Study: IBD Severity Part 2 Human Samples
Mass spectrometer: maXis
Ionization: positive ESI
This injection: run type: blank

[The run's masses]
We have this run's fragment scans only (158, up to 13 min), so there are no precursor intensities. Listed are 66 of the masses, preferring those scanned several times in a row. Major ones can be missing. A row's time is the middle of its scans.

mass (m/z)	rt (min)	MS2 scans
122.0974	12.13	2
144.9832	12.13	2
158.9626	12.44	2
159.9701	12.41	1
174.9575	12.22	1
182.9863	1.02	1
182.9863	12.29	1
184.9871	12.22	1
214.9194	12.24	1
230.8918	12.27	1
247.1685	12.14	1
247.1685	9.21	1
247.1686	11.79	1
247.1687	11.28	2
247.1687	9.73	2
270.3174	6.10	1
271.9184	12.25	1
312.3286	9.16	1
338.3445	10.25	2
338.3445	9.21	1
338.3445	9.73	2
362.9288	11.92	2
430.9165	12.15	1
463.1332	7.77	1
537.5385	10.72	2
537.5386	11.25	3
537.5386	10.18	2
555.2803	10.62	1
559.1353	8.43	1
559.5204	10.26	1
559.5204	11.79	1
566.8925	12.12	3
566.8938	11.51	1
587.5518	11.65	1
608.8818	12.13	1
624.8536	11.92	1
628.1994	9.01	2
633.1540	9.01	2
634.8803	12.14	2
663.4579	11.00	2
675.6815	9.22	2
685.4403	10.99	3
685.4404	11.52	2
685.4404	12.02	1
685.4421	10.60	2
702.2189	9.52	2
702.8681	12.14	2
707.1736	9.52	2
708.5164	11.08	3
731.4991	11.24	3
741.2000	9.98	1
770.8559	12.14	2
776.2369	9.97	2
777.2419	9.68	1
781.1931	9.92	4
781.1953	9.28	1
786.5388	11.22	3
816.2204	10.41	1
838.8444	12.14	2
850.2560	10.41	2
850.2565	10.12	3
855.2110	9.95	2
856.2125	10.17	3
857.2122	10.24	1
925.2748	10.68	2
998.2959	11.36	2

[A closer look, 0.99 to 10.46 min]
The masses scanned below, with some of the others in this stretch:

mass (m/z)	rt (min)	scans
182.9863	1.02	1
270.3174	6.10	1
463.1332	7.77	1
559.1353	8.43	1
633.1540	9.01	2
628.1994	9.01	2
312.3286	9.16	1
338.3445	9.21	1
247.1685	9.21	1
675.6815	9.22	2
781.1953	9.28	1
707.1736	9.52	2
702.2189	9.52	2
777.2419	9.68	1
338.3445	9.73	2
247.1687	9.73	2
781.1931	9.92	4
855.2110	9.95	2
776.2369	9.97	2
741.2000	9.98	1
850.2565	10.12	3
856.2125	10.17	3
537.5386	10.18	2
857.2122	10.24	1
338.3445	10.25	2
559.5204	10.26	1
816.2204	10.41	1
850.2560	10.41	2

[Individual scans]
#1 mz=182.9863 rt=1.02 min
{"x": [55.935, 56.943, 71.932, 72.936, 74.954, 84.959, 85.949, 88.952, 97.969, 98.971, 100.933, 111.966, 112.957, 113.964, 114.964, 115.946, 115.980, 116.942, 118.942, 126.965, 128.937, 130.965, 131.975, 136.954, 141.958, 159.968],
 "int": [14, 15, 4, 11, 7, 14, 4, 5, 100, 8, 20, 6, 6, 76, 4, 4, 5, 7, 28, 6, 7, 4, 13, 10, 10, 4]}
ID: Reads as inorganic or metal-containing ion.

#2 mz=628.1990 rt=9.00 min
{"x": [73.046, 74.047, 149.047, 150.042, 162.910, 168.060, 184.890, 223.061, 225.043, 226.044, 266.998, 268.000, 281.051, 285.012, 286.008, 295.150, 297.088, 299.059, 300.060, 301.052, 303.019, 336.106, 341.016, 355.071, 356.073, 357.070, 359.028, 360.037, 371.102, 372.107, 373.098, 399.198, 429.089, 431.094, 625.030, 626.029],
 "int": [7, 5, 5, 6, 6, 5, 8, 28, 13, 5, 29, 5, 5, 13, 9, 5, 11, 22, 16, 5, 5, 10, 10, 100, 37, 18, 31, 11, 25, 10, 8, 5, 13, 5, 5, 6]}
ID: Reads as siloxane background ion.

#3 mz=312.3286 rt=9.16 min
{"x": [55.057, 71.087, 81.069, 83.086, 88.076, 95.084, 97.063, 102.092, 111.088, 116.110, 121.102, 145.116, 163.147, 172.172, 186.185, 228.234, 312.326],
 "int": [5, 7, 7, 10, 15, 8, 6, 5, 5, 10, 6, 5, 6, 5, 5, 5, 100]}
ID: Tentative composition C20H42NO+.
Fragment ions: m/z 312.326 C20H42NO+ (precursor) | m/z 228.234 C14H30NO+ loss of C6H12 | m/z 186.185 C11H24NO+ | m/z 163.147 C12H19+ | m/z 121.102 C9H13+ | m/z 102.092 C5H12NO+ | m/z 97.063 C6H9O+ | m/z 95.084 C7H11+ | m/z 88.076 C4H10NO+ | m/z 83.086 C6H11+ | m/z 81.069 C6H9+ | m/z 71.087 C5H11+
Ranked candidates for C20H41NO [M+H]+: Icosanamide, CCCCCCCCCCCCCCCCCCCC(N)=O: 0.28 | not listed: 0.72

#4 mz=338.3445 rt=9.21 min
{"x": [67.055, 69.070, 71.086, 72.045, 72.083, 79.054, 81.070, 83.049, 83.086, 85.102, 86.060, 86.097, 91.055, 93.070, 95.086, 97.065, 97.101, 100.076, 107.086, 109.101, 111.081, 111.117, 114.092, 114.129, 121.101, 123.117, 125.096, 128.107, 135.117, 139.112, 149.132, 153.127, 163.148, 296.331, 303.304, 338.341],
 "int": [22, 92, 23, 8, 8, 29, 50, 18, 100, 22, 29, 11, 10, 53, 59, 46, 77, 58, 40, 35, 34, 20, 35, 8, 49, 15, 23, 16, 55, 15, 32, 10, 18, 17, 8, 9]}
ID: Probably FA 22:1 amide, C22H43NO, as [M+H]+.
Fragment ions: m/z 338.341 C22H44NO+ (precursor) | m/z 303.304 C22H39+ loss of H2O + NH3 | m/z 296.331 C20H42N+ loss of C2H2O | m/z 163.148 C12H19+ | m/z 153.127 C10H17O+ | m/z 149.132 C11H17+ | m/z 139.112 C9H15O+ | m/z 135.117 C10H15+ | m/z 128.107 C7H14NO+ | m/z 125.096 C8H13O+ | m/z 123.117 C9H15+ | m/z 121.101 C9H13+ | m/z 114.129 C7H16N+ | m/z 114.092 C6H12NO+ | m/z 111.117 C8H15+ | m/z 111.081 C7H11O+ | m/z 109.101 C8H13+ | m/z 107.086 C8H11+ | m/z 100.076 C5H10NO+ | m/z 97.101 C7H13+ | m/z 97.065 C6H9O+ | m/z 95.086 C7H11+ | m/z 93.070 C7H9+ | m/z 91.055 C7H7+ | m/z 86.097 C5H12N+ | m/z 86.060 C4H8NO+ | m/z 85.102 C6H13+ | m/z 83.086 C6H11+ | m/z 83.049 C5H7O+ | m/z 81.070 C6H9+ | m/z 79.054 C6H7+ | m/z 72.045 C3H6NO+ | m/z 71.086 C5H11+ | m/z 69.070 C5H9+ | m/z 67.055 C5H7+

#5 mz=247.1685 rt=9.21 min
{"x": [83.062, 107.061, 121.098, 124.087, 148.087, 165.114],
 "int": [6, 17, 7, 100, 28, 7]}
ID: Tentative composition C12H19N6+.
Fragment ions: m/z 165.114 C8H13N4+ loss of C4H6N2 | m/z 148.087 C8H10N3+ loss of C4H9N3 | m/z 124.087 C6H10N3+ | m/z 107.061 C6H7N2+ | m/z 83.062 C4H7N2+

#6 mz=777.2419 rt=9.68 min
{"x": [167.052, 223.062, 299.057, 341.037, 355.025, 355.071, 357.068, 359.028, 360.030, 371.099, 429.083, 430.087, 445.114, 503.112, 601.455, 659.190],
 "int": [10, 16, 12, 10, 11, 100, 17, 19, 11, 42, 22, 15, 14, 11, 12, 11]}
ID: Reads as siloxane background ion.

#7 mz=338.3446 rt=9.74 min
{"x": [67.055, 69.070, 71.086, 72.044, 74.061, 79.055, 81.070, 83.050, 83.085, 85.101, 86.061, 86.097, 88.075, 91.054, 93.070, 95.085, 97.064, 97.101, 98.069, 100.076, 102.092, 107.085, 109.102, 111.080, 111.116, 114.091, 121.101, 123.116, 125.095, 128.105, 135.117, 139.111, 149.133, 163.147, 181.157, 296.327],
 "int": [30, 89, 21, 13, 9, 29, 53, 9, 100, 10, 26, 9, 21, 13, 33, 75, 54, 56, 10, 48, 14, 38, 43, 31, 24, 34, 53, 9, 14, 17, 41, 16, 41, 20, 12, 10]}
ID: Probably FA 22:1 amide, C22H43NO, as [M+H]+.
Fragment ions: m/z 296.327 C20H42N+ loss of C2H2O | m/z 181.157 C12H21O+ | m/z 163.147 C12H19+ | m/z 149.133 C11H17+ | m/z 139.111 C9H15O+ | m/z 135.117 C10H15+ | m/z 128.105 C7H14NO+ | m/z 125.095 C8H13O+ | m/z 123.116 C9H15+ | m/z 121.101 C9H13+ | m/z 114.091 C6H12NO+ | m/z 111.116 C8H15+ | m/z 111.080 C7H11O+ | m/z 109.102 C8H13+ | m/z 107.085 C8H11+ | m/z 102.092 C5H12NO+ | m/z 100.076 C5H10NO+ | m/z 97.101 C7H13+ | m/z 97.064 C6H9O+ | m/z 95.085 C7H11+ | m/z 93.070 C7H9+ | m/z 91.054 C7H7+ | m/z 88.075 C4H10NO+ | m/z 86.097 C5H12N+ | m/z 86.061 C4H8NO+ | m/z 85.101 C6H13+ | m/z 83.085 C6H11+ | m/z 83.050 C5H7O+ | m/z 81.070 C6H9+ | m/z 79.055 C6H7+ | m/z 74.061 C3H8NO+ | m/z 72.044 C3H6NO+ | m/z 71.086 C5H11+ | m/z 69.070 C5H9+ | m/z 67.055 C5H7+

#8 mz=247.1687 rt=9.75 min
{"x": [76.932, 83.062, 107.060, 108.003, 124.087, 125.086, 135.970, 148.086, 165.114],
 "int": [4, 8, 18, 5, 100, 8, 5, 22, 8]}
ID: Tentative composition C12H19N6+.
Fragment ions: m/z 165.114 C8H13N4+ loss of C4H6N2 | m/z 148.086 C8H10N3+ loss of C4H9N3 | m/z 124.087 C6H10N3+ | m/z 107.060 C6H7N2+ | m/z 83.062 C4H7N2+

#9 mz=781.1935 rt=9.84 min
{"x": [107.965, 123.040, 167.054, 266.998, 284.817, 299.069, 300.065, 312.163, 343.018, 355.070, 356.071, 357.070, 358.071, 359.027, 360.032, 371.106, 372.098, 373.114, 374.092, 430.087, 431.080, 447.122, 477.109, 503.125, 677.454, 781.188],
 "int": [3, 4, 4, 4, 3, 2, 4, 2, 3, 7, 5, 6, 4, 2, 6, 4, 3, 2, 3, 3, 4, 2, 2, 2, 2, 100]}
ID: Reads as siloxane background ion. A better scan would help confirm this.

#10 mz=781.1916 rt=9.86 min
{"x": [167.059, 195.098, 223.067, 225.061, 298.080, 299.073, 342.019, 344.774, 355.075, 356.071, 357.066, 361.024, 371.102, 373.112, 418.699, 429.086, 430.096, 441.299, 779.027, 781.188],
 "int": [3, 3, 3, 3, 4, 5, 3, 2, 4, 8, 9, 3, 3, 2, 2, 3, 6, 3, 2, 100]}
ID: Reads as siloxane background ion. A better scan would help confirm this.

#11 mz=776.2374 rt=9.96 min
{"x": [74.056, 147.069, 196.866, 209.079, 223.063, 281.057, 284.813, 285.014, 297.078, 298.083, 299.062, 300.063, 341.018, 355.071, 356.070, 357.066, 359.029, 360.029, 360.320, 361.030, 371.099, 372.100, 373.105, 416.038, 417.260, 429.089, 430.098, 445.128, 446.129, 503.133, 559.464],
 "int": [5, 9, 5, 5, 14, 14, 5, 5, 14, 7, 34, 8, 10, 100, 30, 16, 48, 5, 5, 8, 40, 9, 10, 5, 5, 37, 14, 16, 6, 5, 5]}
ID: Reads as siloxane background ion.

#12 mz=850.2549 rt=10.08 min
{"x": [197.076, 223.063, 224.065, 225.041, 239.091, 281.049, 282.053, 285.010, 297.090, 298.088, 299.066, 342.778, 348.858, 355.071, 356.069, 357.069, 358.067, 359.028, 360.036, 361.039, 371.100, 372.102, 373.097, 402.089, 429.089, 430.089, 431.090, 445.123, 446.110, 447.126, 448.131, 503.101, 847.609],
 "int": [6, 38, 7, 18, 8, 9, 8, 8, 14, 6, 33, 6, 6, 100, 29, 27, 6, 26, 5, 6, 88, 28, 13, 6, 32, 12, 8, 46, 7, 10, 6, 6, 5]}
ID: Reads as siloxane background ion.

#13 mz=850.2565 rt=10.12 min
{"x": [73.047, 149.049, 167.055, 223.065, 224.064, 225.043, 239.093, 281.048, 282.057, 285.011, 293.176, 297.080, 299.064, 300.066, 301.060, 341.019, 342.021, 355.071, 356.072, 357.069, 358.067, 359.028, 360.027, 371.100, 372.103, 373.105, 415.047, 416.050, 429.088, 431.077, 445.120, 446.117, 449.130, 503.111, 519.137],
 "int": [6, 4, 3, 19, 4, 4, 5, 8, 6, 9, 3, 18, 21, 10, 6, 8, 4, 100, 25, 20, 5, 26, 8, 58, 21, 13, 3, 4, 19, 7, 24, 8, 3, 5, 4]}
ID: Reads as siloxane background ion.

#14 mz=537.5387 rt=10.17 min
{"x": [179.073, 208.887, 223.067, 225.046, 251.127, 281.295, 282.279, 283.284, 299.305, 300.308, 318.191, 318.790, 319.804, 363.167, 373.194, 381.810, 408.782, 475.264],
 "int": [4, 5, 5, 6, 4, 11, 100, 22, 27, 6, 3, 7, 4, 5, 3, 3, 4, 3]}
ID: Tentatively N-[2-(hexadecanoylamino)ethyl]hexadecanamide, CCCCCCCCCCCCCCCC(=O)NCCNC(=O)CCCCCCCCCCCCCCC or a related isomer (C34H68N2O2, [M+H]+). Class: Fatty Acyls.
Fragment ions: m/z 299.305 C18H39N2O+ | m/z 282.279 C18H36NO+ | m/z 281.295 C18H37N2+

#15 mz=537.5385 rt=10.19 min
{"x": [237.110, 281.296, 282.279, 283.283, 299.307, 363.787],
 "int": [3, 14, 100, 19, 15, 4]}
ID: Tentatively N-[2-(hexadecanoylamino)ethyl]hexadecanamide, CCCCCCCCCCCCCCCC(=O)NCCNC(=O)CCCCCCCCCCCCCCC or a related isomer (C34H68N2O2, [M+H]+). Class: Fatty Acyls.
Fragment ions: m/z 299.307 C18H39N2O+ | m/z 282.279 C18H36NO+ | m/z 281.296 C18H37N2+

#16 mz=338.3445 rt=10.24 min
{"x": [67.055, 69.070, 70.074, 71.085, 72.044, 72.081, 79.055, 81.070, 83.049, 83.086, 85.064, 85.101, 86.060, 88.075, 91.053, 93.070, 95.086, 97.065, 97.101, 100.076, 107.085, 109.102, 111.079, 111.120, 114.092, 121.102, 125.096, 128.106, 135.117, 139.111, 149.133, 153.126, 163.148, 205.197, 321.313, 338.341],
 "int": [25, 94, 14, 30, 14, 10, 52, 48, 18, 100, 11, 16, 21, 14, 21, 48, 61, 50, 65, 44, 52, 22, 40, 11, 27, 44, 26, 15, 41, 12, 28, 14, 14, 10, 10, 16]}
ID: Probably FA 22:1 amide, C22H43NO, as [M+H]+.
Fragment ions: m/z 338.341 C22H44NO+ (precursor) | m/z 321.313 C22H41O+ loss of NH3 | m/z 163.148 C12H19+ | m/z 153.126 C10H17O+ | m/z 149.133 C11H17+ | m/z 139.111 C9H15O+ | m/z 135.117 C10H15+ | m/z 128.106 C7H14NO+ | m/z 125.096 C8H13O+ | m/z 121.102 C9H13+ | m/z 114.092 C6H12NO+ | m/z 111.079 C7H11O+ | m/z 109.102 C8H13+ | m/z 107.085 C8H11+ | m/z 100.076 C5H10NO+ | m/z 97.101 C7H13+ | m/z 97.065 C6H9O+ | m/z 95.086 C7H11+ | m/z 93.070 C7H9+ | m/z 91.053 C7H7+ | m/z 88.075 C4H10NO+ | m/z 86.060 C4H8NO+ | m/z 85.101 C6H13+ | m/z 85.064 C5H9O+ | m/z 83.086 C6H11+ | m/z 83.049 C5H7O+ | m/z 81.070 C6H9+ | m/z 79.055 C6H7+ | m/z 72.081 C4H10N+ | m/z 72.044 C3H6NO+ | m/z 71.085 C5H11+ | m/z 69.070 C5H9+ | m/z 67.055 C5H7+

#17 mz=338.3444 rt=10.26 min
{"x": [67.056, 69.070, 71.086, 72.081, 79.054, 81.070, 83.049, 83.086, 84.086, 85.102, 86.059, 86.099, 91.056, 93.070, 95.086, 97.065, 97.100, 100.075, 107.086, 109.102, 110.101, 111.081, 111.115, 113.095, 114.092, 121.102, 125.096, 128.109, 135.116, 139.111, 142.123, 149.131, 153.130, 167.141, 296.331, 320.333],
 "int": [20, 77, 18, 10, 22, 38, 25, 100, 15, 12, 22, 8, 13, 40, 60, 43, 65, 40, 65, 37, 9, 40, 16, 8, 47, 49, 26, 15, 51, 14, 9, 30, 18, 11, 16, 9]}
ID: Ion C22H44NO+, likely [M+H]+ of C22H43NO; structure open. Class: Fatty Acyls.
Fragment ions: m/z 320.333 C22H42N+ loss of H2O | m/z 296.331 C20H42N+ loss of C2H2O | m/z 167.141 C11H19O+ | m/z 149.131 C11H17+ | m/z 142.123 C8H16NO+ | m/z 139.111 C9H15O+ | m/z 135.116 C10H15+ | m/z 125.096 C8H13O+ | m/z 121.102 C9H13+ | m/z 114.092 C6H12NO+ | m/z 113.095 C7H13O+ | m/z 111.115 C8H15+ | m/z 111.081 C7H11O+ | m/z 109.102 C8H13+ | m/z 107.086 C8H11+ | m/z 100.075 C5H10NO+ | m/z 97.100 C7H13+ | m/z 97.065 C6H9O+ | m/z 95.086 C7H11+ | m/z 93.070 C7H9+ | m/z 86.059 C4H8NO+ | m/z 85.102 C6H13+ | m/z 83.086 C6H11+ | m/z 83.049 C5H7O+ | m/z 81.070 C6H9+ | m/z 79.054 C6H7+ | m/z 72.081 C4H10N+ | m/z 71.086 C5H11+ | m/z 69.070 C5H9+

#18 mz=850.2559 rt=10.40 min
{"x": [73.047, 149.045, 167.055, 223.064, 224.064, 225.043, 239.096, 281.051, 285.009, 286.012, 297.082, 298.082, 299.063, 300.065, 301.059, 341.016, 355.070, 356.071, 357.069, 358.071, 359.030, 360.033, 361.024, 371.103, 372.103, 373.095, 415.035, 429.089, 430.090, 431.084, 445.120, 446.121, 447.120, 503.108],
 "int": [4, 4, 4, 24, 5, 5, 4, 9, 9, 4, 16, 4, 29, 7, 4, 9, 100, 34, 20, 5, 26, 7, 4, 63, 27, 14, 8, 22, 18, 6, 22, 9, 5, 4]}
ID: Reads as siloxane background ion.

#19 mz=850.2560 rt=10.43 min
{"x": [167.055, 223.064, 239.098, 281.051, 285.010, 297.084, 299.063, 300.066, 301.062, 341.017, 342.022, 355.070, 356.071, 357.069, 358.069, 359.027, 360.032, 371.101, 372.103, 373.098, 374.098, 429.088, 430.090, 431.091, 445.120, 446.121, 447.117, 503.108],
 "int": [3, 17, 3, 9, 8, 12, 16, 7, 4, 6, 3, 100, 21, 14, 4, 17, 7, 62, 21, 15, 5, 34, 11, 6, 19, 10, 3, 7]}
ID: Reads as siloxane background ion.

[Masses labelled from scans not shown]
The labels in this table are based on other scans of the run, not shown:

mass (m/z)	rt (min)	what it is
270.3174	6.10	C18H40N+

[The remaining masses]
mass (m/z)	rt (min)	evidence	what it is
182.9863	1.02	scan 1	probably an inorganic or metal-containing ion
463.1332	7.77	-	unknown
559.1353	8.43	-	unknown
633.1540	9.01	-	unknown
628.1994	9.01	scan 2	probably a siloxane background ion
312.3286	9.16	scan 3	tentatively C20H42NO+
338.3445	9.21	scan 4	likely FA 22:1 amide, C22H43NO [M+H]+, usually a lab contaminant
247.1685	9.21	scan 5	tentatively C12H19N6+
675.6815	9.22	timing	probably [2M+H]+ of the molecule that gives 338.3445 (likely FA 22:1 amide), usually a lab contaminant
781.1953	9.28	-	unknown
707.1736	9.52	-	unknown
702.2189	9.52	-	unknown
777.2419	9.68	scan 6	probably a siloxane background ion
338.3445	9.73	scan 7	likely FA 22:1 amide, C22H43NO [M+H]+, usually a lab contaminant
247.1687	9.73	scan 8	tentatively C12H19N6+
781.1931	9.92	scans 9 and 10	probably a siloxane background ion
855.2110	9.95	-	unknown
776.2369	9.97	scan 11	probably a siloxane background ion
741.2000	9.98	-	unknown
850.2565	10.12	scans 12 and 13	probably a siloxane background ion
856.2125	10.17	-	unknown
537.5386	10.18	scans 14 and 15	tentatively N-[2-(hexadecanoylamino)ethyl]hexadecanamide or an isomer, C34H68N2O2 [M+H]+, usually a lab contaminant
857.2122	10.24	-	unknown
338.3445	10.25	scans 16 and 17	likely FA 22:1 amide, C22H43NO [M+H]+, usually a lab contaminant
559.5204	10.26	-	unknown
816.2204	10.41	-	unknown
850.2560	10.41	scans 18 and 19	probably a siloxane background ion

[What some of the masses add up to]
- At 9.21 min, 2 masses probably come from one molecule, likely FA 22:1 amide (C22H43NO), usually a lab contaminant: 338.3445 [M+H]+ and 675.6815 [2M+H]+.